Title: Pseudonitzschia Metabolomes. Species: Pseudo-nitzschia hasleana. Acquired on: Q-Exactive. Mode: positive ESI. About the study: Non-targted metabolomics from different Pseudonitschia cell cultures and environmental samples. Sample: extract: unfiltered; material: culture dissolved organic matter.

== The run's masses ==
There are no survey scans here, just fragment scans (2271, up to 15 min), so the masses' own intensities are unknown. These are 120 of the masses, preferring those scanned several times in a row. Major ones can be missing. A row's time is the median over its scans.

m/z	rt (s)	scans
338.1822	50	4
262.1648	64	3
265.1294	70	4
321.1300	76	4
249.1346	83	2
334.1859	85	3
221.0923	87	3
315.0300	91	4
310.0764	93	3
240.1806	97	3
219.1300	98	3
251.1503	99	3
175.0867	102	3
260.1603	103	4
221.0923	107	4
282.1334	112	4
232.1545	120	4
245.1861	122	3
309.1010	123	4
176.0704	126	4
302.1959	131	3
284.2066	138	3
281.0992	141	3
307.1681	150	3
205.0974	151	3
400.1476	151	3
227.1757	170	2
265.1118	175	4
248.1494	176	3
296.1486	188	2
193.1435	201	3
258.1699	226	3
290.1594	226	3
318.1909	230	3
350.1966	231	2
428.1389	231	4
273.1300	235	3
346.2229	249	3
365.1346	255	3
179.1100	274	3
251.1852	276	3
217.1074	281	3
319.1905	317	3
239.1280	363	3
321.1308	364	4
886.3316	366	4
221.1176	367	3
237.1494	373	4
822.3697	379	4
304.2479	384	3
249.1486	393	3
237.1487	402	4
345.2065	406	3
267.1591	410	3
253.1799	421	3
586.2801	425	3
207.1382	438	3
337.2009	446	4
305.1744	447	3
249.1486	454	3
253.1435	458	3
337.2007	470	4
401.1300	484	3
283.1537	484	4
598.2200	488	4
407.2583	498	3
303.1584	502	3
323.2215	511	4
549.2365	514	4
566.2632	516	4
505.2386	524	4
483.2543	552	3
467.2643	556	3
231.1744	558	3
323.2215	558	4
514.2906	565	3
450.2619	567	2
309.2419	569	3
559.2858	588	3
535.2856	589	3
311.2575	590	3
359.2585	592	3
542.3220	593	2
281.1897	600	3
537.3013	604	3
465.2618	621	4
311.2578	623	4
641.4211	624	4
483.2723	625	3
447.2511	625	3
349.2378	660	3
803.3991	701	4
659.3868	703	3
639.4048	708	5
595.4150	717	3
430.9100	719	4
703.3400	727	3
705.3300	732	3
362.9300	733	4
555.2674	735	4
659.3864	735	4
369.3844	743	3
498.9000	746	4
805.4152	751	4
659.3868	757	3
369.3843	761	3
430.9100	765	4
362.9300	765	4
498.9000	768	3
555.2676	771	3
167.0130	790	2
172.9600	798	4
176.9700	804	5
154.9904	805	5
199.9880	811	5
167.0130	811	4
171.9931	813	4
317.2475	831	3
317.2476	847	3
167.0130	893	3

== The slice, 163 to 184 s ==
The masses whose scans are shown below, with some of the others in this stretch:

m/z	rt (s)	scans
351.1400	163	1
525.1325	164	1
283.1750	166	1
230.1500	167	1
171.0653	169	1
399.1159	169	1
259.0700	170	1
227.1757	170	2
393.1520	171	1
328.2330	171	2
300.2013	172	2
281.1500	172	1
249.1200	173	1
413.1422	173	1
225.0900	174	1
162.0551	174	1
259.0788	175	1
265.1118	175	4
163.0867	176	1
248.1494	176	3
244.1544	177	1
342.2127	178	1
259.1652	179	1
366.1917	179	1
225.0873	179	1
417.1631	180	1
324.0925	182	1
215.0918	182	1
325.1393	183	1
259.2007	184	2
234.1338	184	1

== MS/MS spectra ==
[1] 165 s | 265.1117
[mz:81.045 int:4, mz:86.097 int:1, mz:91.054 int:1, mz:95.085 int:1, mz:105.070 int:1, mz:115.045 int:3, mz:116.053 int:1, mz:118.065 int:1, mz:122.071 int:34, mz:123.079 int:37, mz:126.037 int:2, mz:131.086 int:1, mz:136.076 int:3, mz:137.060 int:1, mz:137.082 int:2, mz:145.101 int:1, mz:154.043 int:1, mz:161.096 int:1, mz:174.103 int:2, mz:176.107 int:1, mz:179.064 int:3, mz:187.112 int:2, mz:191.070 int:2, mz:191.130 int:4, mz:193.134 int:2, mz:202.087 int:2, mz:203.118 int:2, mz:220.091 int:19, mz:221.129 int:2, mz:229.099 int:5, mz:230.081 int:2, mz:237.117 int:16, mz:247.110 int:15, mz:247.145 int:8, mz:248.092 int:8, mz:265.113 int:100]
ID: Ion formula C12H17N4OS+; adduct and structure open.
Annotated peaks:
- 81.045: C4H5N2+
- 122.071: C6H8N3+
- 123.079: C6H9N3+•
- 126.037: C6H8NS+
- 136.076: C8H10NO+
- 137.082: C6H9N4+
- 174.103: C10H12N3+ (loss of C2H5NOS)
- 179.064: C9H11N2S+ (loss of C3H6N2O)
- 191.130: C10H15N4+ (loss of C2H2OS)
- 193.134: C11H17N2O+ (loss of CN2S)
- 203.118: C12H15N2O+ (loss of H2N2S)
- 220.091: C11H14N3S+ (loss of CH3NO)
- 237.117: C11H17N4S+ (loss of CO)
- 265.113: precursor

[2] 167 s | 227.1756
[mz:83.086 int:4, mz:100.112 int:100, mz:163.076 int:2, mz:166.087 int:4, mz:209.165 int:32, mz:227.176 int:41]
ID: Ion formula C12H23N2O2+; adduct and structure open.
Annotated peaks:
- 100.112: C6H14N+
- 209.165: C12H21N2O+ (loss of H2O)
- 227.176: precursor

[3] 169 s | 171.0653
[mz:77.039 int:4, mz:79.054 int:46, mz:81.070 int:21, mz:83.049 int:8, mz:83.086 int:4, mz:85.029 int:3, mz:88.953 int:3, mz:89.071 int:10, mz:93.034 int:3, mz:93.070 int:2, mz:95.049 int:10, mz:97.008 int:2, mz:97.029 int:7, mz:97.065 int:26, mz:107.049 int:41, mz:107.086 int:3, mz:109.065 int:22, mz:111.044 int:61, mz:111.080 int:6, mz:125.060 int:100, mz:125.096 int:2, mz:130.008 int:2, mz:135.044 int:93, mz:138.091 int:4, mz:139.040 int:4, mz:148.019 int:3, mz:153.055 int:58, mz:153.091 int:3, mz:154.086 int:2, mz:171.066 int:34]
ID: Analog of Hydroxyphenyllactic acid (O=C(O)C(O)Cc1ccc(O)cc1); mass difference -12.0000, -C. Likely C8H10O4, observed as [M+H]+. Treat the relationship as a lead only.
Annotated peaks:
- 79.054: C6H7+ (loss of C2H4O4)
- 81.070: C6H9+ (loss of C2H2O4)
- 83.049: C5H7O+ (loss of C3H4O3)
- 83.086: C6H11+ (loss of C2O4)
- 85.029: C4H5O2+ (loss of C4H6O2)
- 93.034: C6H5O+ (loss of C2H6O3)
- 93.070: C7H9+ (loss of CH2O4)
- 95.049: C6H7O+ (loss of C2H4O3)
- 97.065: C6H9O+ (loss of C2H2O3)
- 107.049: C7H7O+ (loss of CH2O2 + H2O)
- 109.065: C7H9O+ (loss of CH2O3)
- 111.044: C6H7O2+ (loss of C2H4O2)
- 125.060: C7H9O2+ (loss of CH2O2)
- 135.044: C8H7O2+ (loss of 2 H2O)
- 153.055: C8H9O3+ (loss of H2O)
- 171.066: precursor

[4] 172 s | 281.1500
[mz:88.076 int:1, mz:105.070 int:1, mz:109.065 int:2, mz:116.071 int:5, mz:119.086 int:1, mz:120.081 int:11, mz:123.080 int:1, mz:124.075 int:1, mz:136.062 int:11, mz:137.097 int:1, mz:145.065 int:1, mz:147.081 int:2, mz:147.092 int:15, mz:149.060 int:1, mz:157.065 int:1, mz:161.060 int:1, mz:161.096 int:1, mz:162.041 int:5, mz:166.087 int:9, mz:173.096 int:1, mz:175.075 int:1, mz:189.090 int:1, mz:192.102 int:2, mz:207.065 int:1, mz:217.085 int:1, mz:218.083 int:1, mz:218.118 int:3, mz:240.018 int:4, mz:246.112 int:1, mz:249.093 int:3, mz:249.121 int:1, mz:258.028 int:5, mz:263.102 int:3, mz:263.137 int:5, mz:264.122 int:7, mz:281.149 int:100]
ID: Best ion formula, uncertain: C14H21N2O4+. A better scan would help confirm this.
Annotated peaks:
- 88.076: C4H10NO+
- 105.070: C8H9+
- 109.065: C7H9O+
- 116.071: C5H10NO2+
- 119.086: C9H11+
- 120.081: C8H10N+
- 123.080: C8H11O+
- 124.075: C7H10NO+
- 137.097: C9H13O+
- 145.065: C10H9O+
- 147.081: C10H11O+
- 147.092: C9H11N2+
- 149.060: C9H9O2+
- 157.065: C11H9O+
- 161.060: C10H9O2+
- 161.096: C11H13O+
- 166.087: C9H12NO2+
- 173.096: C12H13O+
- 189.090: C12H13O2+ (loss of C2H8N2O2)
- 192.102: C11H14NO2+ (loss of C3H7NO2)
- 207.065: C11H11O4+ (loss of C3H10N2)
- 218.118: C13H16NO2+ (loss of CH5NO2)
- 246.112: C14H16NO3+ (loss of H2O + NH3)
- 281.149: precursor

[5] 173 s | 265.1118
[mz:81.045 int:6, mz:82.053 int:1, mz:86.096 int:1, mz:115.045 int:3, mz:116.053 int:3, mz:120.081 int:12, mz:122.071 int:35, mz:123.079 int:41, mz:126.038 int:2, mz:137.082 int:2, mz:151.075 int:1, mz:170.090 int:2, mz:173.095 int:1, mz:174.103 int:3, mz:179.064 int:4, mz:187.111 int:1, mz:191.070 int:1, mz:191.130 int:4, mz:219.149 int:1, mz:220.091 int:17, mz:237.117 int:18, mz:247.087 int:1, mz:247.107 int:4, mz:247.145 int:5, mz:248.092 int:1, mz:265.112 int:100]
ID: Ion formula C12H17N4OS+; adduct and structure open.
Annotated peaks:
- 81.045: C4H5N2+
- 116.053: C5H10NS+
- 120.081: C8H10N+
- 122.071: C6H8N3+
- 123.079: C6H9N3+•
- 126.038: C6H8NS+
- 137.082: C6H9N4+
- 174.103: C10H12N3+ (loss of C2H5NOS)
- 179.064: C9H11N2S+ (loss of C3H6N2O)
- 191.130: C10H15N4+ (loss of C2H2OS)
- 220.091: C11H14N3S+ (loss of CH3NO)
- 237.117: C11H17N4S+ (loss of CO)
- 265.112: precursor

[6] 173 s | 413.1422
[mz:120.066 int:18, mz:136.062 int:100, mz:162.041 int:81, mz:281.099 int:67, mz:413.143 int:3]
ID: Likely N6-Threonylcarbamoyladenosine, CC(O)C(NC(=O)Nc1ncnc2c1ncn2C1OC(CO)C(O)C1O)C(=O)O (C15H20N6O8, [M+H]+). Likely class: Purine nucleosides.
Annotated peaks:
- 120.066: C4H10NO3+ (piece *NC(C(=O)O)C(C)O)
- 136.062: C5H6N5+ protonated adenine
- 162.041: C6H4N5O+
- 281.099: C10H13N6O4+ (piece *n1cnc2c(NC(=O)NC(C(=O)O)C(C)O)ncnc21)
- 413.143: precursor
Possible structures for C15H20N6O8 [M+H]+ (probability):
- N6-Threonylcarbamoyladenosine, CC(O)C(NC(=O)Nc1ncnc2c1ncn2C1OC(CO)C(O)C1O)C(=O)O: 76%
- not listed: 24%

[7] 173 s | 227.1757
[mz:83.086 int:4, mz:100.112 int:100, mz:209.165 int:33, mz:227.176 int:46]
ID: Ion formula C12H23N2O2+; adduct and structure open.
Annotated peaks:
- 100.112: C6H14N+
- 209.165: C12H21N2O+ (loss of H2O)
- 227.176: precursor

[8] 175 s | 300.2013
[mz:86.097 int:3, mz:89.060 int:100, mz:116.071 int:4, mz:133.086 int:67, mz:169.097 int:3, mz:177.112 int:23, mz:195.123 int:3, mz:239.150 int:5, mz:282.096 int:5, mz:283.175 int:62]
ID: C12H26O7, seen as [M+NH4]+; assigned to Hexaethylene glycol, OCCOCCOCCOCCOCCOCCO. Likely class: Organooxygen compounds.
Annotated peaks:
- 89.060: C4H9O2+ (piece *CCOCCO)
- 133.086: C6H13O3+ (piece *CCOCCOCCO)
- 239.150: C10H23O6+ (piece *OCCOCCOCCOCCOCCO)
- 283.175: C12H27O7+ (loss of NH3)
Possible structures for C12H26O7 [M+NH4]+ (probability):
- Hexaethylene glycol, OCCOCCOCCOCCOCCOCCO: 95%
- not listed: 5%

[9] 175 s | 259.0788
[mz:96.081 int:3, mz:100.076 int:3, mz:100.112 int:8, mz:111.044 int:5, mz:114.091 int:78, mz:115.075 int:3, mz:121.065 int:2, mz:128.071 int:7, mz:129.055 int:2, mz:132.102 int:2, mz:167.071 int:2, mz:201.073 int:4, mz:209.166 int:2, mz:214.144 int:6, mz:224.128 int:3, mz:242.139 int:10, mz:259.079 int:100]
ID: Ion formula C9H16NaO7+; adduct and structure open. Another ion of the same compound would help confirm this.

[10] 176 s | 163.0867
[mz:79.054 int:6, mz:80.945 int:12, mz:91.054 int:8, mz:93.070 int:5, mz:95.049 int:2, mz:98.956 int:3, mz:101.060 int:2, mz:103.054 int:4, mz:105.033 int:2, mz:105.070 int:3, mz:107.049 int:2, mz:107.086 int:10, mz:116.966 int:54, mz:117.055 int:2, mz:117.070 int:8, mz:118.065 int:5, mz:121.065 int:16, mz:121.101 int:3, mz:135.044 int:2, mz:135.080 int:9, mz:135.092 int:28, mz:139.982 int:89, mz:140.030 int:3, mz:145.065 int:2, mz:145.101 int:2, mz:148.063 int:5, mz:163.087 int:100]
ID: Best ion formula, uncertain: C9H11N2O+.

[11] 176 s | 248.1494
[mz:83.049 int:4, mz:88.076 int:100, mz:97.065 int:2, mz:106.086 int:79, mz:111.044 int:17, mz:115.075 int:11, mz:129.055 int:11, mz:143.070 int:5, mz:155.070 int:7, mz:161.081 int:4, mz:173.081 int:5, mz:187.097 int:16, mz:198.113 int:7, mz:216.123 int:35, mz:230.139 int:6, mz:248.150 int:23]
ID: Ion C11H22NO5+, likely [M+H]+ of C11H21NO5; structure open.
Annotated peaks:
- 83.049: C5H7O+
- 88.076: C4H10NO+
- 106.086: C4H12NO2+
- 111.044: C6H7O2+
- 115.075: C6H11O2+
- 129.055: C6H9O3+
- 143.070: C7H11O3+
- 155.070: C8H11O3+
- 161.081: C7H13O4+ (loss of C4H9NO)
- 173.081: C8H13O4+ (loss of C3H9NO)
- 187.097: C9H15O4+ (loss of C2H7NO)
- 198.113: C10H16NO3+
- 216.123: C10H18NO4+ (loss of CH4O)
- 230.139: C11H20NO4+ (loss of H2O)
- 248.150: precursor
Possible structures for C11H21NO5 [M+H]+ (probability):
- 7-[bis(2-hydroxyethyl)amino]-7-oxoheptanoic acid, O=C(O)CCCCCC(=O)N(CCO)CCO: 8%
- O=C(O)CCCCCC(=O)OCCNCCO (in silico): 6%
- not listed: 86%

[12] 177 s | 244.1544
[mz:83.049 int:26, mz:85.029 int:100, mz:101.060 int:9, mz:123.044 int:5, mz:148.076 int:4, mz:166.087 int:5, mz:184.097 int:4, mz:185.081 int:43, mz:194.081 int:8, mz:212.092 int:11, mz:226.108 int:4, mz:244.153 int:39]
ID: Ion formula C12H22NO4+; adduct and structure open. Likely class: Fatty Acyls.
Annotated peaks:
- 83.049: C5H7O+
- 85.029: C4H5O2+
- 101.060: C5H9O2+
- 123.044: C7H7O2+
- 166.087: C9H12NO2+
- 184.097: C9H14NO3+ (loss of C3H8O)
- 185.081: C9H13O4+ (loss of C3H9N)
- 244.153: precursor

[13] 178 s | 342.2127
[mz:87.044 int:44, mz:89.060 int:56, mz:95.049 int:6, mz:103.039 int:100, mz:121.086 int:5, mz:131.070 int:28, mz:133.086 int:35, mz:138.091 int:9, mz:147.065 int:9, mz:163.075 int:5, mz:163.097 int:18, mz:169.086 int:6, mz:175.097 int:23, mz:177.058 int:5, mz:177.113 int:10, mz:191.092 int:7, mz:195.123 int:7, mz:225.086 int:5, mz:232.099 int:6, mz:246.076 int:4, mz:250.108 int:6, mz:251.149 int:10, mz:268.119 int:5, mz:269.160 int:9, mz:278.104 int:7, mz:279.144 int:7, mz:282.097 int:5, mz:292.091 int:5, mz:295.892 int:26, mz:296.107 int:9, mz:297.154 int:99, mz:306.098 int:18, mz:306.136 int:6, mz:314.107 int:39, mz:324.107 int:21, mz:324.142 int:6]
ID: Tentatively CCOC(=O)COCCOCCOCCOCCOCCO or a related isomer (C14H28O8, [M+NH4]+).
Annotated peaks:
- 87.044: C4H7O2+
- 89.060: C4H9O2+
- 95.049: C6H7O+
- 103.039: C4H7O3+
- 121.086: C5H13O3+
- 131.070: C6H11O3+
- 133.086: C6H13O3+
- 147.065: C6H11O4+
- 163.075: C10H11O2+
- 163.097: C7H15O4+
- 169.086: C9H13O3+
- 175.097: C8H15O4+
- 177.113: C8H17O4+
- 195.123: C8H19O5+
- 251.149: C11H23O6+ (loss of C3H9NO2)
- 269.160: C11H25O7+ (loss of C3H7NO)
- 279.144: C12H23O7+
- 297.154: C12H25O8+ (loss of C2H7N)
Possible structures for C14H28O8 [M+NH4]+ (probability):
- CCOC(=O)COCCOCCOCCOCCOCCO: 42%
- not listed: 58%

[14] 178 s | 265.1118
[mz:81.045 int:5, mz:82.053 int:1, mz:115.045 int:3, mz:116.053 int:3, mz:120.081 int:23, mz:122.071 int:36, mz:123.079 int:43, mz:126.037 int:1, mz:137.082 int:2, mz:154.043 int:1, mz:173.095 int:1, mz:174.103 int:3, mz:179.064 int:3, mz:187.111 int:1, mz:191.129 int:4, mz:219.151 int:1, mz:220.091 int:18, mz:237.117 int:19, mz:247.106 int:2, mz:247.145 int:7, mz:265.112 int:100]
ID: Best ion formula, uncertain: C12H17N4OS+.
Annotated peaks:
- 81.045: C4H5N2+
- 116.053: C5H10NS+
- 120.081: C8H10N+
- 122.071: C6H8N3+
- 123.079: C6H9N3+•
- 174.103: C10H12N3+ (loss of C2H5NOS)
- 179.064: C9H11N2S+ (loss of C3H6N2O)
- 191.129: C10H15N4+ (loss of C2H2OS)
- 220.091: C11H14N3S+ (loss of CH3NO)
- 237.117: C11H17N4S+ (loss of CO)
- 265.112: precursor

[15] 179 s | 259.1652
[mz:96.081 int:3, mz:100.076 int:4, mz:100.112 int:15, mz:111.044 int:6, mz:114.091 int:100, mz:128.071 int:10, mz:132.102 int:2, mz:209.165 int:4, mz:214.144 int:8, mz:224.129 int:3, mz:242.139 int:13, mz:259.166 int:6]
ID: Ion C12H23N2O4+, likely [M+H]+ of C12H22N2O4; structure open. Likely class: Fatty Acyls.
Annotated peaks:
- 100.076: C5H10NO+
- 100.112: C6H14N+
- 111.044: C6H7O2+
- 114.091: C6H12NO+
- 128.071: C6H10NO2+
- 214.144: C11H20NO3+ (loss of CH3NO)
- 242.139: C12H20NO4+ (loss of NH3)
- 259.166: precursor
Possible structures for C12H22N2O4 [M+H]+ (probability):
- NC(=O)CCCCC(=O)NCCCCCC(=O)O (in silico): 11%
- not listed: 89%

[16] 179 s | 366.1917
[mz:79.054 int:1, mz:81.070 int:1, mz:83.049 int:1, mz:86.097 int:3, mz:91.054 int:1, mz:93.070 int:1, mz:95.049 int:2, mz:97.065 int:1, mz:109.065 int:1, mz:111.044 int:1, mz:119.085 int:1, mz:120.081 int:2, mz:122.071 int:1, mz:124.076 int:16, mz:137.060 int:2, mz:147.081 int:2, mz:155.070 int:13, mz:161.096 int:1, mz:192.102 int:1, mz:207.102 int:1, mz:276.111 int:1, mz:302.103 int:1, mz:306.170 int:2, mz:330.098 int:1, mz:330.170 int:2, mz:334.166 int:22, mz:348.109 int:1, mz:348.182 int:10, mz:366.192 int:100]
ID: Best formula C19H27NO6 as [M+H]+; not identified further.
Annotated peaks:
- 86.097: C5H12N+
- 91.054: C7H7+
- 93.070: C7H9+
- 95.049: C6H7O+
- 109.065: C7H9O+
- 111.044: C6H7O2+
- 120.081: C8H10N+
- 124.076: C7H10NO+
- 137.060: C8H9O2+
- 147.081: C10H11O+
- 155.070: C8H11O3+
- 207.102: C12H15O3+
- 306.170: C17H24NO4+ (loss of C2H4O2)
- 330.170: C19H24NO4+ (loss of 2 H2O)
- 334.166: C18H24NO5+ (loss of CH4O)
- 348.182: C19H26NO5+ (loss of H2O)
- 366.192: precursor

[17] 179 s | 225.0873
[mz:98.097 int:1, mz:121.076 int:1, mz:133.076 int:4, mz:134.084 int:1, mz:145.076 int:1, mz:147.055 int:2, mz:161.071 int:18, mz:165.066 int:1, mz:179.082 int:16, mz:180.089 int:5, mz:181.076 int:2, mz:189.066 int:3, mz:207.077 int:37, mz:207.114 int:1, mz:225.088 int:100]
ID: Ion C10H13N2O4+, likely [M+H]+ of C10H12N2O4; structure open.
Annotated peaks:
- 133.076: C8H9N2+ (loss of C2H4O4)
- 147.055: C8H7N2O+ (loss of C2H6O3)
- 161.071: C9H9N2O+ (loss of CH2O2 + H2O)
- 179.082: C9H11N2O2+ (loss of CH2O2)
- 180.089: C9H12N2O2+•
- 189.066: C10H9N2O2+ (loss of 2 H2O)
- 207.077: C10H11N2O3+ (loss of H2O)
- 225.088: precursor
Possible structures for C10H12N2O4 [M+H]+ (probability):
- 3-[5-(2-carboxyethyl)pyrazin-2-yl]propanoic acid, O=C(O)CCc1cnc(CCC(=O)O)cn1: 23%
- not listed: 77%

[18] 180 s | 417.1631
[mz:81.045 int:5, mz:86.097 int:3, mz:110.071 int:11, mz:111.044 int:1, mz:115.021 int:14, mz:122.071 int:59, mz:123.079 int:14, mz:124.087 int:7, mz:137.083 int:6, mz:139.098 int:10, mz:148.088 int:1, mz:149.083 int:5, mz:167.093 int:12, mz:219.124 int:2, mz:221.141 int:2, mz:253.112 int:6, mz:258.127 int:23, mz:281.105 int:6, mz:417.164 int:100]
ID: Small ions: 167.093 C7H11N4O+, 149.083 C7H9N4+, 139.098 C6H11N4+, 137.083 C6H9N4+, 124.087 C6H10N3+, 122.071 C6H8N3+, 110.071 C5H8N3+, 86.097 C5H12N+, 81.045 C4H5N2+. Formula: undetermined. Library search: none.

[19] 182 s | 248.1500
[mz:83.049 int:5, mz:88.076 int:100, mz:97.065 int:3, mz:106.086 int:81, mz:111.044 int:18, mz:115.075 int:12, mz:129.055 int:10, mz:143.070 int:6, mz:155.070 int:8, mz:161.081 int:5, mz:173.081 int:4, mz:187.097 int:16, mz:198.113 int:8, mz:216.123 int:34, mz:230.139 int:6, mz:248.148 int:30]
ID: Ion C11H22NO5+, likely [M+H]+ of C11H21NO5; structure open.
Annotated peaks:
- 83.049: C5H7O+
- 88.076: C4H10NO+
- 106.086: C4H12NO2+
- 111.044: C6H7O2+
- 115.075: C6H11O2+
- 129.055: C6H9O3+
- 143.070: C7H11O3+
- 155.070: C8H11O3+
- 161.081: C7H13O4+ (loss of C4H9NO)
- 187.097: C9H15O4+ (loss of C2H7NO)
- 198.113: C10H16NO3+
- 216.123: C10H18NO4+ (loss of CH4O)
- 230.139: C11H20NO4+ (loss of H2O)
- 248.148: precursor
Possible structures for C11H21NO5 [M+H]+ (probability):
- 7-[bis(2-hydroxyethyl)amino]-7-oxoheptanoic acid, O=C(O)CCCCCC(=O)N(CCO)CCO: 8%
- O=C(O)CCCCCC(=O)OCCNCCO (in silico): 6%
- not listed: 86%

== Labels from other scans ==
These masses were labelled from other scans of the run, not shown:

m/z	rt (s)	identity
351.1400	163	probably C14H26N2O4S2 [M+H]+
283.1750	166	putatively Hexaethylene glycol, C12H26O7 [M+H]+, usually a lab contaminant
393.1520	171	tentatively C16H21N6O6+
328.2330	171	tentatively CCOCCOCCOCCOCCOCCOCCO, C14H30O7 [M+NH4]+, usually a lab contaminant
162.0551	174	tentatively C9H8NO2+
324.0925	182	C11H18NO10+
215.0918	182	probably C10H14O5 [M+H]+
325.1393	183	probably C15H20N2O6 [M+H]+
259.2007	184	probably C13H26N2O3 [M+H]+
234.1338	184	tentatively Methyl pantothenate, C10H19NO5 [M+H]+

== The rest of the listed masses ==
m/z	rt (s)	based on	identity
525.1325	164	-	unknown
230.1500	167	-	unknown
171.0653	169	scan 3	probably C8H10O4 [M+H]+
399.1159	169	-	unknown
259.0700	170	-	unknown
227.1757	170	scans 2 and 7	C12H23N2O2+
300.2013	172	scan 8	Hexaethylene glycol, C12H26O7 [M+NH4]+, usually a lab contaminant
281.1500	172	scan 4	tentatively C14H21N2O4+
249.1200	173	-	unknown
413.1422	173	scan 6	likely N6-Threonylcarbamoyladenosine, C15H20N6O8 [M+H]+
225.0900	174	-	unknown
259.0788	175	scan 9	probably C9H16NaO7+
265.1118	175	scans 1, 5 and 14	C12H17N4OS+
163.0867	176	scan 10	tentatively C9H11N2O+
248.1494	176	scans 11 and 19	probably C11H21NO5 [M+H]+
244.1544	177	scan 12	C12H22NO4+
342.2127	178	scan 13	tentatively CCOC(=O)COCCOCCOCCOCCOCCO or an isomer, C14H28O8 [M+NH4]+, usually a lab contaminant
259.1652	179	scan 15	probably C12H22N2O4 [M+H]+
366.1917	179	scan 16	probably C19H27NO6 [M+H]+
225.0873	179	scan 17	probably C10H12N2O4 [M+H]+
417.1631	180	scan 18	unknown